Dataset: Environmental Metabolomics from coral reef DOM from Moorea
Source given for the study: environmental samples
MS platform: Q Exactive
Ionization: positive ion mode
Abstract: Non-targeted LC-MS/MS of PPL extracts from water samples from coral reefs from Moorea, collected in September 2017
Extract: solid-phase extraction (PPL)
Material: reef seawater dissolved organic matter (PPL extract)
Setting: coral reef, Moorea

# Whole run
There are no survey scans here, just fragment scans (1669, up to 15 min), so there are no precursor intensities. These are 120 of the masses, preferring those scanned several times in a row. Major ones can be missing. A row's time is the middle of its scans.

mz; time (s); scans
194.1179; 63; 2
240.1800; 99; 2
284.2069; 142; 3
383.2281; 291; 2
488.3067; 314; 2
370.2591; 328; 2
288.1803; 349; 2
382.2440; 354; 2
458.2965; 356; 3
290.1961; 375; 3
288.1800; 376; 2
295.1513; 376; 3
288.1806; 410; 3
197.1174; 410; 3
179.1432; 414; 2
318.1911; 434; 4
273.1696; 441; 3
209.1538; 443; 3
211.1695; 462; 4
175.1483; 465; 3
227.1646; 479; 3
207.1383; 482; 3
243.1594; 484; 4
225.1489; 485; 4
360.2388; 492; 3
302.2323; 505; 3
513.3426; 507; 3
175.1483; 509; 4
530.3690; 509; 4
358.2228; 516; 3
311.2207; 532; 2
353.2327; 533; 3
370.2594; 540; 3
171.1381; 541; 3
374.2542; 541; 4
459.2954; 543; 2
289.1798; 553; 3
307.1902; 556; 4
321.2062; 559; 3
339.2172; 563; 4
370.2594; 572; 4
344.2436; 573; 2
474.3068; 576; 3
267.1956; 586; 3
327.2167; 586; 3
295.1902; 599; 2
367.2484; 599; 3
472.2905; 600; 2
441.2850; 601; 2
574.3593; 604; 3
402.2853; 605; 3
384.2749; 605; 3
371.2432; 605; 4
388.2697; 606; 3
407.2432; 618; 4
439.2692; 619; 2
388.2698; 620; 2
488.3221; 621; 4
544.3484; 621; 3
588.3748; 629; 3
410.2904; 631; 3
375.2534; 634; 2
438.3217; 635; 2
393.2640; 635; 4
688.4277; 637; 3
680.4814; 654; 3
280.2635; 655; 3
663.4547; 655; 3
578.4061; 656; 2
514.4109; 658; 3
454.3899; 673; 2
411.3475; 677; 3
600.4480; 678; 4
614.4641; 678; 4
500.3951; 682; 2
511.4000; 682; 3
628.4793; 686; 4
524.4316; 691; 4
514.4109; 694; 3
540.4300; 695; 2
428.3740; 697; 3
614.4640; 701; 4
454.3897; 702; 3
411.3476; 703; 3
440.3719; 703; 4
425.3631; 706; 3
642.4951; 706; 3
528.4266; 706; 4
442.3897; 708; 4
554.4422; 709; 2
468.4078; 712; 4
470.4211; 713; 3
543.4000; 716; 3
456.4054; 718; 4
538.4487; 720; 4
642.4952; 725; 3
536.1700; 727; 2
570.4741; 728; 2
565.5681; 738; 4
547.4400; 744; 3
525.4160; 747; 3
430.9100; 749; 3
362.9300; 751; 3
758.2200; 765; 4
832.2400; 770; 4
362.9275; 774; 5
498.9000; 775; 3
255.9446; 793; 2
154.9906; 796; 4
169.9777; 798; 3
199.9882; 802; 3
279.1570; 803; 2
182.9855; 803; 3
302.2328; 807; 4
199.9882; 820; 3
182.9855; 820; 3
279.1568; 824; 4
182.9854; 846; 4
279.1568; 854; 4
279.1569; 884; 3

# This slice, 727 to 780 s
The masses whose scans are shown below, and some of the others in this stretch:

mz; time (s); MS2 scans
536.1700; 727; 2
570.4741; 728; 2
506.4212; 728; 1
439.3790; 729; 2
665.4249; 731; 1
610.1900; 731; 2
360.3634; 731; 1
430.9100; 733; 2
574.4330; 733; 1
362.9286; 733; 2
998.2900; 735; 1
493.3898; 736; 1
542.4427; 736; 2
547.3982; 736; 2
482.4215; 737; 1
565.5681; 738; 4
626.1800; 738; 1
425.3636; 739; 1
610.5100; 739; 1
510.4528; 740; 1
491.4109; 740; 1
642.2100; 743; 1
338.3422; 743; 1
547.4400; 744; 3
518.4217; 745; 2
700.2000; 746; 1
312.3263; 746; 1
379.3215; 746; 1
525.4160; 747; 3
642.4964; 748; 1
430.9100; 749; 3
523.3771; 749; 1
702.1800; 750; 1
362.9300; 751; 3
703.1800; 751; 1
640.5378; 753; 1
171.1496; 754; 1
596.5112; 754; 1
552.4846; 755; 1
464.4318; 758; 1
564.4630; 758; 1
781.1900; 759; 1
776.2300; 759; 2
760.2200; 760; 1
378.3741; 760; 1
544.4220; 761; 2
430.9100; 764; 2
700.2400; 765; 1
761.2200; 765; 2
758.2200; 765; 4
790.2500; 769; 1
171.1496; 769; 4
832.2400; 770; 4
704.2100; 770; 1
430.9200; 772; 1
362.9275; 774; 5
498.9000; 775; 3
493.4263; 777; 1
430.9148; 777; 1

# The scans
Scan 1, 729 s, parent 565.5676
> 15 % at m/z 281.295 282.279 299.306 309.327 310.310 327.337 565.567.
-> Likely N-[2-(hexadecanoylamino)ethyl]octadecanamide, CCCCCCCCCCCCCCCCCC(=O)NCCNC(=O)CCCCCCCCCCCCCCC or a close isomer (C36H72N2O2, [M+H]+). Class: Fatty Acyls.
Annotated peaks: 565.567 precursor; 327.337 C20H43N2O+; 310.310 C20H40NO+; 309.327 C20H41N2+; 299.306 C18H39N2O+; 282.279 C18H36NO+; 281.295 C18H37N2+

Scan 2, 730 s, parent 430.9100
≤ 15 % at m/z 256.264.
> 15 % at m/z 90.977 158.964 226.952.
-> Reads as salt cluster ion.

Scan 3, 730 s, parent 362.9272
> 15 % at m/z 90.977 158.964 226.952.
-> Reads as salt cluster ion.

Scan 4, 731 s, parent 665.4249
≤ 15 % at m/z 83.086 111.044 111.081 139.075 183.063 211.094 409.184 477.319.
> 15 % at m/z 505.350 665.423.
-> Fragments with one fitting formula: 111.081 C7H11O+, 111.044 C6H7O2+, 83.086 C6H11+.

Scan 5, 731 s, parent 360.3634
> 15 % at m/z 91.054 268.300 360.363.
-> The ion is C25H46N+. Class: Benzene and substituted derivatives.
Annotated peaks: 360.363 precursor; 268.300 C18H38N+ (C7H8 lost); 91.054 C7H7+

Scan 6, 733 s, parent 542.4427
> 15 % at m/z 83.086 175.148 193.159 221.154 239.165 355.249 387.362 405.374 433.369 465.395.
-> Tentative composition C31H60NO6+.
Annotated peaks: 465.395 C29H53O4+ (C2H7NO2 lost); 433.369 C28H49O3+; 405.374 C27H49O2+; 355.249 C20H35O5+; 239.165 C14H23O3+; 221.154 C14H21O2+; 193.159 C13H21O+; 175.148 C13H19+; 83.086 C6H11+

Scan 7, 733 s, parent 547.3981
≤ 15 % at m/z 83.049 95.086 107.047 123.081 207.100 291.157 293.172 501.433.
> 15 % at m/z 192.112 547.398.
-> Tentative composition C31H56NaO6+. A better scan would help confirm this.
Annotated peaks: 547.398 precursor; 293.172 C15H26NaO4+; 291.157 C15H24NaO4+; 207.100 C10H16NaO3+; 123.081 C8H11O+; 107.047 C5H8NaO+; 95.086 C7H11+; 83.049 C5H7O+

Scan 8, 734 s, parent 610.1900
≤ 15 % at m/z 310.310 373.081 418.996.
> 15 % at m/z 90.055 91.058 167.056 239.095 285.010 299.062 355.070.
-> Reads as siloxane background ion.

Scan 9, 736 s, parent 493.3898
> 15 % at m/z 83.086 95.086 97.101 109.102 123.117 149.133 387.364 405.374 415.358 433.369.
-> Tentative composition C30H53O5+.
Annotated peaks: 433.369 C28H49O3+ (C2H4O2 lost); 415.358 C28H47O2+ (C2H6O3 lost); 405.374 C27H49O2+ (C3H4O3 lost); 387.364 C27H47O+; 149.133 C11H17+; 109.102 C8H13+; 97.101 C7H13+; 95.086 C7H11+; 83.086 C6H11+

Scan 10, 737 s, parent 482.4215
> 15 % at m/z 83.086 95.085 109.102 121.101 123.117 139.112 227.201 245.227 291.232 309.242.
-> Tentative composition C29H56NO4+. This ion alone may not settle the call.
Annotated peaks: 309.242 C19H33O3+; 245.227 C18H29+; 227.201 C14H27O2+; 139.112 C9H15O+; 109.102 C8H13+; 95.085 C7H11+; 83.086 C6H11+

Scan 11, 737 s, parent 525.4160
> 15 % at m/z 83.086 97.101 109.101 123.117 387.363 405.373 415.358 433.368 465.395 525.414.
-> Likely formula C31H56O6 ([M+H]+, ion C31H57O6+). Class: Fatty Acyls.
Annotated peaks: 525.414 precursor; 465.395 C29H53O4+ (C2H4O2 lost); 433.368 C28H49O3+ (C3H8O3 lost); 415.358 C28H47O2+; 405.373 C27H49O2+; 387.363 C27H47O+; 109.101 C8H13+; 97.101 C7H13+; 83.086 C6H11+

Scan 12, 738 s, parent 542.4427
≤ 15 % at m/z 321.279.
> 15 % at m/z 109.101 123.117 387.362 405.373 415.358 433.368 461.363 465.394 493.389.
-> Likely formula C31H56O6 ([M+NH4]+, ion C31H60NO6+). Class: Fatty Acyls.
Annotated peaks: 493.389 C30H53O5+; 465.394 C29H53O4+ (C2H7NO2 lost); 461.363 C29H49O4+; 433.368 C28H49O3+; 415.358 C28H47O2+; 405.373 C27H49O2+; 321.279 C21H37O2+; 109.101 C8H13+

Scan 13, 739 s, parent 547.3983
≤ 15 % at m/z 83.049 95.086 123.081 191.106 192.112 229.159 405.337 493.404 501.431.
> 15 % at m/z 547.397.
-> Likely formula C31H56O6 ([M+Na]+, ion C31H56NaO6+). Class: Fatty Acyls. This ion alone may not settle the call.
Annotated peaks: 547.397 precursor; 405.337 C26H45O3+; 229.159 C16H21O+; 191.106 C12H15O2+; 123.081 C8H11O+; 95.086 C7H11+; 83.049 C5H7O+

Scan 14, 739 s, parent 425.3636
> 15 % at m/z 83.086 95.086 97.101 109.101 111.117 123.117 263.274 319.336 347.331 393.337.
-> The ion is C26H49O4+.
Annotated peaks: 393.337 C25H45O3+ (CH4O lost); 347.331 C24H43O+ (C2H6O3 lost); 319.336 C23H43+; 263.274 C19H35+; 111.117 C8H15+; 109.101 C8H13+; 97.101 C7H13+; 95.086 C7H11+; 83.086 C6H11+

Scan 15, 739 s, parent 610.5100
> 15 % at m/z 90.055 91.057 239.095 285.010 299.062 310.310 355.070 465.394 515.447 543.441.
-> Fragments with one fitting formula: 90.055 C3H8NO2+.

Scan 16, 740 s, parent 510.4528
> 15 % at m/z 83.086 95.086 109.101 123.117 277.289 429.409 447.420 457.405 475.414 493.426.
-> Likely formula C31H56O4 ([M+NH4]+, ion C31H60NO4+).
Annotated peaks: 493.426 C31H57O4+ (NH3 lost); 475.414 C31H55O3+ (H2O + NH3 lost); 457.405 C31H53O2+ (2 H2O + NH3 lost); 447.420 C30H55O2+ (CH5NO2 lost); 429.409 C30H53O+; 277.289 C20H37+; 109.101 C8H13+; 95.086 C7H11+; 83.086 C6H11+

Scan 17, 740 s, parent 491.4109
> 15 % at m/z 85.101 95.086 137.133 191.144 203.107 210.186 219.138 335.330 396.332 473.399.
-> Tentative composition C31H55O4+.
Annotated peaks: 473.399 C31H53O3+ (H2O lost); 335.330 C23H43O+; 219.138 C14H19O2+; 203.107 C13H15O2+; 191.144 C13H19O+; 137.133 C10H17+; 95.086 C7H11+; 85.101 C6H13+

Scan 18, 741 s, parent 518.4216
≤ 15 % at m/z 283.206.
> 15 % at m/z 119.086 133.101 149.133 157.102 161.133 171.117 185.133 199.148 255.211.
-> Tentative composition C32H56NO4+.
Annotated peaks: 283.206 C20H27O+; 255.211 C19H27+; 199.148 C15H19+; 185.133 C14H17+; 171.117 C13H15+; 161.133 C12H17+; 157.102 C12H13+; 149.133 C11H17+; 133.101 C10H13+; 119.086 C9H11+

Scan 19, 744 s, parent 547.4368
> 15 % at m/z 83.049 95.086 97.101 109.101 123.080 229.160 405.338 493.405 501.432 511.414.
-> Formula C34H58O5 ([M+H]+), rings plus double bonds: 6. No structure assigned.
Annotated peaks: 511.414 C34H55O3+ (2 H2O lost); 501.432 C33H57O3+ (CH2O2 lost); 493.405 C34H53O2+ (3 H2O lost); 405.338 C26H45O3+; 229.160 C16H21O+; 123.080 C8H11O+; 109.101 C8H13+; 97.101 C7H13+; 95.086 C7H11+; 83.049 C5H7O+

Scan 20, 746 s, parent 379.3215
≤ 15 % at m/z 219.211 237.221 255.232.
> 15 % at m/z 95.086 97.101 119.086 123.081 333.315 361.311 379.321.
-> The ion is C24H43O3+.
Annotated peaks: 379.321 precursor; 361.311 C24H41O2+ (H2O lost); 333.315 C23H41O+ (CH2O2 lost); 255.232 C16H31O2+; 237.221 C16H29O+; 219.211 C16H27+; 123.081 C8H11O+; 119.086 C9H11+; 97.101 C7H13+; 95.086 C7H11+

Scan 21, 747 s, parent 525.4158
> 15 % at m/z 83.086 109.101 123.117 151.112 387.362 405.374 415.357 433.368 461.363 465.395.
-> Likely formula C31H56O6 ([M+H]+, ion C31H57O6+). Class: Fatty Acyls.
Annotated peaks: 465.395 C29H53O4+ (C2H4O2 lost); 461.363 C29H49O4+; 433.368 C28H49O3+ (C3H8O3 lost); 415.357 C28H47O2+; 405.374 C27H49O2+; 387.362 C27H47O+; 109.101 C8H13+; 83.086 C6H11+

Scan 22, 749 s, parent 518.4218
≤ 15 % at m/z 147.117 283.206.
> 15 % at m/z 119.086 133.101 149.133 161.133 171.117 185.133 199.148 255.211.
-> Tentative composition C32H56NO4+.
Annotated peaks: 283.206 C20H27O+; 255.211 C19H27+; 199.148 C15H19+; 185.133 C14H17+; 171.117 C13H15+; 161.133 C12H17+; 149.133 C11H17+; 147.117 C11H15+; 133.101 C10H13+; 119.086 C9H11+

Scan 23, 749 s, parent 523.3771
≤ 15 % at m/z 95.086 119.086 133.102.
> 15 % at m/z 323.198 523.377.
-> Tentative composition C32H52NaO4+. This ion alone may not settle the call.
Annotated peaks: 523.377 precursor; 323.198 C20H28NaO2+

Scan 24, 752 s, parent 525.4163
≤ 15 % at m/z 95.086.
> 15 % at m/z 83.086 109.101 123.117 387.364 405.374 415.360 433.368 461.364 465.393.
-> Likely formula C31H56O6 ([M+H]+, ion C31H57O6+). Class: Fatty Acyls.
Annotated peaks: 465.393 C29H53O4+ (C2H4O2 lost); 461.364 C29H49O4+; 433.368 C28H49O3+ (C3H8O3 lost); 405.374 C27H49O2+; 387.364 C27H47O+; 109.101 C8H13+; 95.086 C7H11+; 83.086 C6H11+

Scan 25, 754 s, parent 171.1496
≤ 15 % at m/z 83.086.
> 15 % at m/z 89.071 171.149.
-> Likely formula C9H18N2O ([M+H]+, ion C9H19N2O+).
Candidates for C9H18N2O [M+H]+, with the chance of each: 2-amino-N-cyclohexylpropanamide, CC(N)C(=O)NC1CCCCC1: 8%; 2-(methylamino)-N-(1-methylcyclopentyl)acetamide, CNCC(=O)NC1(C)CCCC1: 4%; 1-Cyclohexyl-3-ethylurea, CCNC(=O)NC1CCCCC1: 4%; not listed: 84%
Annotated peaks: 171.149 precursor; 89.071 C3H9N2O+ (C6H10 lost); 83.086 C6H11+ (C3H8N2O lost)

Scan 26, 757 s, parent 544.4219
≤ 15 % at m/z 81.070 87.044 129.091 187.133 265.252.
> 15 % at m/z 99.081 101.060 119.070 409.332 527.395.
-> Likely formula C30H54O7 ([M+NH4]+, ion C30H58NO7+).
Annotated peaks: 527.395 C30H55O7+ (NH3 lost); 409.332 C25H45O4+; 265.252 C18H33O+; 187.133 C10H19O3+; 129.091 C7H13O2+; 119.070 C5H11O3+; 101.060 C5H9O2+; 99.081 C6H11O+; 87.044 C4H7O2+; 81.070 C6H9+

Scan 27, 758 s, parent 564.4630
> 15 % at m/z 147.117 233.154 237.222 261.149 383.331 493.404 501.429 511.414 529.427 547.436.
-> Tentative composition C34H62NO5+.
Annotated peaks: 547.436 C34H59O5+ (NH3 lost); 529.427 C34H57O4+ (H2O + NH3 lost); 511.414 C34H55O3+ (2 H2O + NH3 lost); 501.429 C33H57O3+ (CH5NO2 lost); 493.404 C34H53O2+; 261.149 C16H21O3+; 237.222 C16H29O+; 233.154 C15H21O2+; 147.117 C11H15+

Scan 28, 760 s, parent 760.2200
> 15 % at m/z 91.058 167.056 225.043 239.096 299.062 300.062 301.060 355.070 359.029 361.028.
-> Reads as siloxane background ion.

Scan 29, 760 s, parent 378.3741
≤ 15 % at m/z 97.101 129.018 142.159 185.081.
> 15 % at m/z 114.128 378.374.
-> Likely formula C25H47NO ([M+H]+, ion C25H48NO+).
Candidates for C25H47NO [M+H]+, with the chance of each: N-heptyloctadeca-9,12-dienamide, CCCCCC=CCC=CCCCCCCCC(=O)NCCCCCCC: 10%; 1-(azocan-1-yl)octadec-2-en-1-one, CCCCCCCCCCCCCCCC=CC(=O)N1CCCCCCC1: 6%; not listed: 84%
Annotated peaks: 378.374 precursor; 142.159 C9H20N+; 114.128 C7H16N+; 97.101 C7H13+

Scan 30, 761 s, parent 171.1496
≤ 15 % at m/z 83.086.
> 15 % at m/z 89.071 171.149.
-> Likely formula C9H18N2O ([M+H]+, ion C9H19N2O+).
Annotated peaks: 171.149 precursor; 89.071 C3H9N2O+ (C6H10 lost); 83.086 C6H11+ (C3H8N2O lost)

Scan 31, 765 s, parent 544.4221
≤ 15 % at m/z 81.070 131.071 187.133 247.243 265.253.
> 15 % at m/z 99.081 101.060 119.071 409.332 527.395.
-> Likely formula C30H54O7 ([M+NH4]+, ion C30H58NO7+).
Annotated peaks: 527.395 C30H55O7+ (NH3 lost); 409.332 C25H45O4+; 265.253 C18H33O+; 247.243 C18H31+; 187.133 C10H19O3+; 131.071 C6H11O3+; 119.071 C5H11O3+; 101.060 C5H9O2+; 99.081 C6H11O+; 81.070 C6H9+

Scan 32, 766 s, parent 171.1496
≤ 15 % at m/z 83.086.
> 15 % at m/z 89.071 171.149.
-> Likely formula C9H18N2O ([M+H]+, ion C9H19N2O+).
Annotated peaks: 171.149 precursor; 89.071 C3H9N2O+ (C6H10 lost); 83.086 C6H11+ (C3H8N2O lost)

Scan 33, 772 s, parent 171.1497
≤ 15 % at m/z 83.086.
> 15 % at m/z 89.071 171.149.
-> Likely formula C9H18N2O ([M+H]+, ion C9H19N2O+).
Candidates for C9H18N2O [M+H]+, with the chance of each: 2-amino-N-cyclohexylpropanamide, CC(N)C(=O)NC1CCCCC1: 8%; 2-(methylamino)-N-(1-methylcyclopentyl)acetamide, CNCC(=O)NC1(C)CCCC1: 4%; 1-Cyclohexyl-3-ethylurea, CCNC(=O)NC1CCCCC1: 4%; not listed: 84%
Annotated peaks: 171.149 precursor; 89.071 C3H9N2O+ (C6H10 lost); 83.086 C6H11+ (C3H8N2O lost)

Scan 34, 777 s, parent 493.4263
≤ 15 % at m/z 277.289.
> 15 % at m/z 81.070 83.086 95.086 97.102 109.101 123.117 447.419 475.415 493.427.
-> The ion is C31H57O4+.
Annotated peaks: 493.427 precursor; 475.415 C31H55O3+ (H2O lost); 447.419 C30H55O2+ (CH2O2 lost); 277.289 C20H37+; 109.101 C8H13+; 97.102 C7H13+; 95.086 C7H11+; 83.086 C6H11+; 81.070 C6H9+

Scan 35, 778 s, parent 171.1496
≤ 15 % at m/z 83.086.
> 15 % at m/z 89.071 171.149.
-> Likely formula C9H18N2O ([M+H]+, ion C9H19N2O+).
Candidates for C9H18N2O [M+H]+, with the chance of each: 2-amino-N-cyclohexylpropanamide, CC(N)C(=O)NC1CCCCC1: 8%; 2-(methylamino)-N-(1-methylcyclopentyl)acetamide, CNCC(=O)NC1(C)CCCC1: 4%; 1-Cyclohexyl-3-ethylurea, CCNC(=O)NC1CCCCC1: 4%; not listed: 84%
Annotated peaks: 171.149 precursor; 89.071 C3H9N2O+ (C6H10 lost); 83.086 C6H11+ (C3H8N2O lost)

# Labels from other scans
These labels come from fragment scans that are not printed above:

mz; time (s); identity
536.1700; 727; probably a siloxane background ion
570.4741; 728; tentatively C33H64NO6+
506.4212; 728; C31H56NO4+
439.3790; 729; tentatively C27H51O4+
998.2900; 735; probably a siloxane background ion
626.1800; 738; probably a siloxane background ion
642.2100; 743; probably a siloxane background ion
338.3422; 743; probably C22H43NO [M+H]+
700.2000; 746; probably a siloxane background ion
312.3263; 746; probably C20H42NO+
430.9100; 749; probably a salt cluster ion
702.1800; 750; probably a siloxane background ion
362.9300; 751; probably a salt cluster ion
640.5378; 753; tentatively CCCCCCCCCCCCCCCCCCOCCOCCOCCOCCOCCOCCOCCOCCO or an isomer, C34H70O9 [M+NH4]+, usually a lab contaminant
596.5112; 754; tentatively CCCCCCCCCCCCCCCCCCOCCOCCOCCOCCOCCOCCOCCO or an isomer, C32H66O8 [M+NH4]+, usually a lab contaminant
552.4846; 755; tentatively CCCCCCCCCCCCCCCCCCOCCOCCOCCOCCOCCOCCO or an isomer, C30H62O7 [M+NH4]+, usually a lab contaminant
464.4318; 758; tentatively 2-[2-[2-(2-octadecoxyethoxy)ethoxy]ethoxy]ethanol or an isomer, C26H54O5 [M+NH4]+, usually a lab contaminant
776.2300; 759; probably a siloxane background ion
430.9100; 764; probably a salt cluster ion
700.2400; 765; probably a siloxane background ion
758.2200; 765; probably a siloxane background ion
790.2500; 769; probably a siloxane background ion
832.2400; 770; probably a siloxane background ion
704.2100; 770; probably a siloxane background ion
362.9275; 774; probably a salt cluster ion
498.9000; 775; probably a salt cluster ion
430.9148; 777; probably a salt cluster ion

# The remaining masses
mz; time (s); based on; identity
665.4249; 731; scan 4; unknown
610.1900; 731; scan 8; probably a siloxane background ion
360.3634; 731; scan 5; C25H46N+
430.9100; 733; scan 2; probably a salt cluster ion
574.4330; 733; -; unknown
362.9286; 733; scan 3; probably a salt cluster ion
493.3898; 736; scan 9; tentatively C30H53O5+
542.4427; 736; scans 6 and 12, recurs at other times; probably C31H56O6 [M+NH4]+ (perhaps background, or a peak's tail)
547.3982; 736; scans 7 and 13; probably C31H56O6 [M+Na]+
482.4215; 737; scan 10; tentatively C29H56NO4+
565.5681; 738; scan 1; likely N-[2-(hexadecanoylamino)ethyl]octadecanamide or an isomer, C36H72N2O2 [M+H]+, usually a lab contaminant
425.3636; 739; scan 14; C26H49O4+
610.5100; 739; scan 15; unknown
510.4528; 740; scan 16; probably C31H56O4 [M+NH4]+
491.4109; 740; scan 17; tentatively C31H55O4+
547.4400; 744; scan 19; probably C34H58O5 [M+H]+
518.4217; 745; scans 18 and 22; tentatively C32H56NO4+
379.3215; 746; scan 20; C24H43O3+
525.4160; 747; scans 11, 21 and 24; probably C31H56O6 [M+H]+
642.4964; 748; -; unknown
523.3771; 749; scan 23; tentatively C32H52NaO4+
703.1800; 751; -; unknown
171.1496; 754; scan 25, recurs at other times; probably C9H18N2O [M+H]+ (perhaps background, or a peak's tail)
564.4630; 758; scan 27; tentatively C34H62NO5+
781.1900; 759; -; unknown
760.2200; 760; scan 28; probably a siloxane background ion
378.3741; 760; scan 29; probably C25H47NO [M+H]+
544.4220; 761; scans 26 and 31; probably C30H54O7 [M+NH4]+
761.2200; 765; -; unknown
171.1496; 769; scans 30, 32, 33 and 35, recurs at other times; probably C9H18N2O [M+H]+ (perhaps background, or a peak's tail)
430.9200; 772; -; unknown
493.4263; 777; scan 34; C31H57O4+